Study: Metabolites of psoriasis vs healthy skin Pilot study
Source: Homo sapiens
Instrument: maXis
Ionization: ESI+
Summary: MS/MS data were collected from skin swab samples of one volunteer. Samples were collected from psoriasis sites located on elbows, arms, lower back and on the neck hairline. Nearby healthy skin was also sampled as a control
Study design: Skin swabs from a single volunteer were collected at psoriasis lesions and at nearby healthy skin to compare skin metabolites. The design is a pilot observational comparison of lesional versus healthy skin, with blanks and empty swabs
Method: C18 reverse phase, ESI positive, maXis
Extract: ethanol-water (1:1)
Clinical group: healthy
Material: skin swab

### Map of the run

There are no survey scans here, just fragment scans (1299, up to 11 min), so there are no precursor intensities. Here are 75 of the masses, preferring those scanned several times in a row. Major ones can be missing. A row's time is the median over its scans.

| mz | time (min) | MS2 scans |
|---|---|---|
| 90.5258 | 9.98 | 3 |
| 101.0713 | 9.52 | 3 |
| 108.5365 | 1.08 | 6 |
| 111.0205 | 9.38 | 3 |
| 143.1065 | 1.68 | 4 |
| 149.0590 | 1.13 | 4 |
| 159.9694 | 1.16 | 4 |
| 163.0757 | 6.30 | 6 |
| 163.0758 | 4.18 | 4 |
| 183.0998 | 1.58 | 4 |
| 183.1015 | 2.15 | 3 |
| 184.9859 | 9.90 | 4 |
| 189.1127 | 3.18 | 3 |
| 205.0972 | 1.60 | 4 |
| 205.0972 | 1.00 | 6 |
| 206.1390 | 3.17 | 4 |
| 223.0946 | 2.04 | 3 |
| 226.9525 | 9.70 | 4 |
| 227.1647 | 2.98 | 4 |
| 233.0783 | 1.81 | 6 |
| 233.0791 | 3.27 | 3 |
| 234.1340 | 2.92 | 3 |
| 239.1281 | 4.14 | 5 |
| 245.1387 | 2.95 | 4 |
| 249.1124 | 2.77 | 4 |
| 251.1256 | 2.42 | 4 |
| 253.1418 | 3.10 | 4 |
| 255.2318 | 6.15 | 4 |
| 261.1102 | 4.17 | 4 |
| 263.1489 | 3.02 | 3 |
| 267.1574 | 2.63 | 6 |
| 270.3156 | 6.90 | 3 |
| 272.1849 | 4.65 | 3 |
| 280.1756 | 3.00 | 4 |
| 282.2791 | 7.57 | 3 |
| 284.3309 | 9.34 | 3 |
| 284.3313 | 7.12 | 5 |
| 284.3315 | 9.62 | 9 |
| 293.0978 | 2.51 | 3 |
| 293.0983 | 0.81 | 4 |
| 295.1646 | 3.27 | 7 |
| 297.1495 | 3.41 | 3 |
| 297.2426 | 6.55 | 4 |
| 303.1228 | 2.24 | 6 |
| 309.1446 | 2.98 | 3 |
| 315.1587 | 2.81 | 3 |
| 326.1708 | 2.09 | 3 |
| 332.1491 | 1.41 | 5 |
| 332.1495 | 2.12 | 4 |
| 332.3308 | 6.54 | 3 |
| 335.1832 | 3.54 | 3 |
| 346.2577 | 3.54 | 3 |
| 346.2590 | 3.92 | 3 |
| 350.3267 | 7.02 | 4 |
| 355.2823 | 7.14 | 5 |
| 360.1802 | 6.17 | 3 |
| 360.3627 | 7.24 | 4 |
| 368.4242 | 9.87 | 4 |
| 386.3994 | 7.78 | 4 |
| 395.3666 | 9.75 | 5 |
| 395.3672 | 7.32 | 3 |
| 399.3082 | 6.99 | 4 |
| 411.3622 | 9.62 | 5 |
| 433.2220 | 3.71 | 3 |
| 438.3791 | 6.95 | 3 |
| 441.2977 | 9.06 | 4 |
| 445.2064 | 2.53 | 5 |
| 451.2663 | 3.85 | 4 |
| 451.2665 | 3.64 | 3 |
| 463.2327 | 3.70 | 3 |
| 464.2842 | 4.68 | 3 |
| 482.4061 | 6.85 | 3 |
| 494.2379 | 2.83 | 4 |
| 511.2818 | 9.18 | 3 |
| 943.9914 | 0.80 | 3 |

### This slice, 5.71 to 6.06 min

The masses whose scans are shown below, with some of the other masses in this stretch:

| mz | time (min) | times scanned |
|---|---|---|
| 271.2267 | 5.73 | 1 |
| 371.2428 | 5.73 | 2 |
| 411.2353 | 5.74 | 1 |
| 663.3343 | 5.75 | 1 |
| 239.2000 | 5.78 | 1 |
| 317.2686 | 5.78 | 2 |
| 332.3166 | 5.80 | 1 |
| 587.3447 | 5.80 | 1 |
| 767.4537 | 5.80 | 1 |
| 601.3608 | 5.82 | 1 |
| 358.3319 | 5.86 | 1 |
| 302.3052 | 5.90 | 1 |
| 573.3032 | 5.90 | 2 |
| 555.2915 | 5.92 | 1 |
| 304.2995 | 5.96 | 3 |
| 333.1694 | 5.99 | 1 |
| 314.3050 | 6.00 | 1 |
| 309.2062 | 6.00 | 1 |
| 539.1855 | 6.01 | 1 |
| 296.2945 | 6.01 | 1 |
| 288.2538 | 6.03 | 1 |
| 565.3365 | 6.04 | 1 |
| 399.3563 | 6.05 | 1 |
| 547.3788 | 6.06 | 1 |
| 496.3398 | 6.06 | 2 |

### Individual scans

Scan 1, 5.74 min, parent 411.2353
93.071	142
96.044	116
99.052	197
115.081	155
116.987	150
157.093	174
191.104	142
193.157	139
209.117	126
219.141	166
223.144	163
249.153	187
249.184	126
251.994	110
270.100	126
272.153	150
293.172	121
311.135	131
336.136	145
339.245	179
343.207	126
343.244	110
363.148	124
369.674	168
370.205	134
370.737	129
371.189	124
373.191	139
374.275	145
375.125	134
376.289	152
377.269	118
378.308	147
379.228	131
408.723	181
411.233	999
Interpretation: Best ion formula, uncertain: C20H36NaO7+. This ion alone may not settle the call. Some main peaks are unassigned, so the spectrum may be mixed.

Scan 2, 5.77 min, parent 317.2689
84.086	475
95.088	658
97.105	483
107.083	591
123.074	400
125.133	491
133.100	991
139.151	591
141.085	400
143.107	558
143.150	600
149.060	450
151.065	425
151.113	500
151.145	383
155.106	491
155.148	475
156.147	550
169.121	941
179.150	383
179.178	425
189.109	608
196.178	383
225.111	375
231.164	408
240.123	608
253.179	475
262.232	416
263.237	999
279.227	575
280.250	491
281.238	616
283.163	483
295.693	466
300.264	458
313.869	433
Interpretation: Composition C18H37O4+; not identified further. Some main peaks are unassigned, so the spectrum may be mixed.

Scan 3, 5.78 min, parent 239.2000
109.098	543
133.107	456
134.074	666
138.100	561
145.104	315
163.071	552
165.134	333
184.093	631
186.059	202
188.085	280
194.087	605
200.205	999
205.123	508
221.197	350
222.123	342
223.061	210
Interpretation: Best ion formula, uncertain: C15H27O2+. A better scan would help confirm this. Some main peaks are unassigned, so the spectrum may be mixed.

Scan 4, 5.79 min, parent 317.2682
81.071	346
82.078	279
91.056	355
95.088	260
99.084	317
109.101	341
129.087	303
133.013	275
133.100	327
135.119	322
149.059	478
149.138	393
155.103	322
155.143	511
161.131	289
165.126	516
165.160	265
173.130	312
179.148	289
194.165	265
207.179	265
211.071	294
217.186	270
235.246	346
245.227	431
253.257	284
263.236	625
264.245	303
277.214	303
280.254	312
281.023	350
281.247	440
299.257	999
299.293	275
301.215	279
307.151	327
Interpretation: Best ion formula, uncertain: C18H37O4+. Some main peaks are unassigned, so the spectrum may be mixed.

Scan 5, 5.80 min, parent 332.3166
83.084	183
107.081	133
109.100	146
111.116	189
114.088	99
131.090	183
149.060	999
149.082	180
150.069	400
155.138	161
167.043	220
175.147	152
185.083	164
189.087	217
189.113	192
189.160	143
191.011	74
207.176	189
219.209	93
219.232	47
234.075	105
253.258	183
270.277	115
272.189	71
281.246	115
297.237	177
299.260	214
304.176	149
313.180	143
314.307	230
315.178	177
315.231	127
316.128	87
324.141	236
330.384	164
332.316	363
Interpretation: Best ion formula, uncertain: C19H42NO3+. Some main peaks are unassigned, so the spectrum may be mixed.

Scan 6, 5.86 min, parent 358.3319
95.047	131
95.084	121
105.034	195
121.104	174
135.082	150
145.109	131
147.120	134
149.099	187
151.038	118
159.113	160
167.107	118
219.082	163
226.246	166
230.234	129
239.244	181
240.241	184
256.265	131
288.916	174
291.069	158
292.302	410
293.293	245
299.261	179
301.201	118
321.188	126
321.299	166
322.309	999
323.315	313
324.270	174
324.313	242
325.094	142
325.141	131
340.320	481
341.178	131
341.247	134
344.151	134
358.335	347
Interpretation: Composition C21H44NO3+; not identified further. Some main peaks are unassigned, so the spectrum may be mixed.

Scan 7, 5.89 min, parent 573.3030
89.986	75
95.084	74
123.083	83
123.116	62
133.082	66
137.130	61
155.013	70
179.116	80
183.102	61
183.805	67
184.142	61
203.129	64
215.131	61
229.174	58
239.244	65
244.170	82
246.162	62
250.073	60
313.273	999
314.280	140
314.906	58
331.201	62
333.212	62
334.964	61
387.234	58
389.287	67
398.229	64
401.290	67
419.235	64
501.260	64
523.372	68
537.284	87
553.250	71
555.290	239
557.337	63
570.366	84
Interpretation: A weak lead: LPI 16:0, C25H49O12P, [M+H]+.
Peaks:
m/z 537.284 C25H46O10P+
m/z 501.260 C25H42O8P+
m/z 401.290 C22H41O6+
m/z 313.273 C19H37O3+
m/z 183.102 C10H15O3+

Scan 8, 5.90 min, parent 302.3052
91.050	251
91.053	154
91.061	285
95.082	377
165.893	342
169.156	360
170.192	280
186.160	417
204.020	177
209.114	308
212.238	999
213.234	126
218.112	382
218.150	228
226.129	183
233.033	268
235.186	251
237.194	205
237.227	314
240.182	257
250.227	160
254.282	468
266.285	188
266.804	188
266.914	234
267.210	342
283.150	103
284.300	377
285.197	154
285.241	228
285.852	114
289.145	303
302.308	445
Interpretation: Best ion formula, uncertain: C18H40NO2+. Some main peaks are unassigned, so the spectrum may be mixed.

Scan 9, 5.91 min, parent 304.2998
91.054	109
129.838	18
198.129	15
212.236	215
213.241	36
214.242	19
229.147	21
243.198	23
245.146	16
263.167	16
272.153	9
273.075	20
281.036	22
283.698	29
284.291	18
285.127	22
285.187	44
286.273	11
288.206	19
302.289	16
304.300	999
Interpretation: [M]+ of C21H38N; a weak lead is Benzododecinium, CCCCCCCCCCCC[N+](C)(C)Cc1ccccc1 or something close to it.

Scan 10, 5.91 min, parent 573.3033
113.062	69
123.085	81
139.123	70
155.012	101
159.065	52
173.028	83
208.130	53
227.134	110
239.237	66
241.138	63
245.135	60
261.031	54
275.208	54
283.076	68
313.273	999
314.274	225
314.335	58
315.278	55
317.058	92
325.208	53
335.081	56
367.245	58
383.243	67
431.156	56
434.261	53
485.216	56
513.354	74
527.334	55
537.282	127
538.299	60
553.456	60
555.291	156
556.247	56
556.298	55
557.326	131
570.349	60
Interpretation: A weak lead: LPI 16:0, C25H49O12P, [M+H]+.
Peaks:
m/z 555.291 C25H48O11P+
m/z 537.282 C25H46O10P+
m/z 485.216 C20H38O11P+
m/z 313.273 C19H37O3+
m/z 261.031 C13H10O4P+
m/z 239.237 C16H31O+
m/z 159.065 C7H11O4+

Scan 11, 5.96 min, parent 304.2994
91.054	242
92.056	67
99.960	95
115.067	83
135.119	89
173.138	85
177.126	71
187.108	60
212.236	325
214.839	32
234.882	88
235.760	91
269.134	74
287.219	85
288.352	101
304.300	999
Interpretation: [M]+ of C21H38N; a weak lead is Benzododecinium, CCCCCCCCCCCC[N+](C)(C)Cc1ccccc1 or something close to it.

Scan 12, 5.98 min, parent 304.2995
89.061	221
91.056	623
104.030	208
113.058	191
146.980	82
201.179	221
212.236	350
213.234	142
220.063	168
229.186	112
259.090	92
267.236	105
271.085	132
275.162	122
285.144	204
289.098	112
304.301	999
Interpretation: Best ion formula, uncertain: C21H38N+. Some main peaks are unassigned, so the spectrum may be mixed.

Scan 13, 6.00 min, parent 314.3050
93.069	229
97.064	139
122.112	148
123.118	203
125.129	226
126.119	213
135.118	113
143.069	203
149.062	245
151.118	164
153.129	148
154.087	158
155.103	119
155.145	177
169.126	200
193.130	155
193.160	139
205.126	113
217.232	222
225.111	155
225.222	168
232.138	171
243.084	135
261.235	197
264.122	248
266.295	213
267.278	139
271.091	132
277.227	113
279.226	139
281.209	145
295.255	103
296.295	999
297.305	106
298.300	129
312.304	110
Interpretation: Best ion formula, uncertain: C19H40NO2+. Some main peaks are unassigned, so the spectrum may be mixed.

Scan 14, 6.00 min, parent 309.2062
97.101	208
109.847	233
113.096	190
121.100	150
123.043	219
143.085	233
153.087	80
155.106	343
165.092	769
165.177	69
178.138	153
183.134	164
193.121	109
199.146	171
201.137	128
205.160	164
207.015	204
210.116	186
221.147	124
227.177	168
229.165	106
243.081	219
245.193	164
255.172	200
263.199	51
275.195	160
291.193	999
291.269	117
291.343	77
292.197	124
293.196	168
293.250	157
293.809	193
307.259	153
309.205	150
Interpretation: Best ion formula, uncertain: C18H29O4+.

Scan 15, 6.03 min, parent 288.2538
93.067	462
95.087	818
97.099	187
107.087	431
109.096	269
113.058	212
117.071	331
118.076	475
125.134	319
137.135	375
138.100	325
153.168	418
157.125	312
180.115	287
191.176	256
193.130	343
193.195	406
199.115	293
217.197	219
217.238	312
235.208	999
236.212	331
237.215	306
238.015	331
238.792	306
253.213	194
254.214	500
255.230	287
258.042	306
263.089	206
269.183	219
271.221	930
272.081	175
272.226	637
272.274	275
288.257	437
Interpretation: Best ion formula, uncertain: C16H34NO3+. Some main peaks are unassigned, so the spectrum may be mixed.

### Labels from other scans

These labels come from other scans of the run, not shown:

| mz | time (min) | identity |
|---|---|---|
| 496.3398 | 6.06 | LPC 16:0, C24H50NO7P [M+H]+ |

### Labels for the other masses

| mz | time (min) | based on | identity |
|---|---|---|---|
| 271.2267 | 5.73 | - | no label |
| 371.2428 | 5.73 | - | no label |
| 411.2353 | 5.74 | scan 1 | tentatively C20H36NaO7+ (the spectrum may be mixed) |
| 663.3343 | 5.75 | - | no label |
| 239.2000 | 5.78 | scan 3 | tentatively C15H27O2+ (the spectrum may be mixed) |
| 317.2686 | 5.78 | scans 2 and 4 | probably C18H37O4+ (the spectrum may be mixed) |
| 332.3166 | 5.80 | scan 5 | tentatively C19H42NO3+ (the spectrum may be mixed) |
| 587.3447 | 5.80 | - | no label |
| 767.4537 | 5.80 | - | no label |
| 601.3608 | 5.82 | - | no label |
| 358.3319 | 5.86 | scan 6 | probably C21H44NO3+ (the spectrum may be mixed) |
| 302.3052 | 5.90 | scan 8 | tentatively C18H40NO2+ (the spectrum may be mixed) |
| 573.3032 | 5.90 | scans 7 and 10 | tentatively LPI 16:0, C25H49O12P [M+H]+ |
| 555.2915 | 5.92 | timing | probably [M+H-H2O]+ of the molecule that gives 573.3032 (tentatively LPI 16:0) |
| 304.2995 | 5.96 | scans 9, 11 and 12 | tentatively Benzododecinium or an isomer, C21H38N [M]+, usually a lab contaminant |
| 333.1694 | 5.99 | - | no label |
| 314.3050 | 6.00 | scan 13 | tentatively C19H40NO2+ (the spectrum may be mixed) |
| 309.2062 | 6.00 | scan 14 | tentatively C18H29O4+ |
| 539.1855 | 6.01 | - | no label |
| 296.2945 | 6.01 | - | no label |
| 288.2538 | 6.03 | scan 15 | tentatively C16H34NO3+ (the spectrum may be mixed) |
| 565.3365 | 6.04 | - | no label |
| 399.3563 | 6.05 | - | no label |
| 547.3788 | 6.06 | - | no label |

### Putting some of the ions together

- At 5.90 min, 2 masses probably come from one molecule, tentatively LPI 16:0 (C25H49O12P): 573.3032 [M+H]+ and 555.2915 [M+H-H2O]+.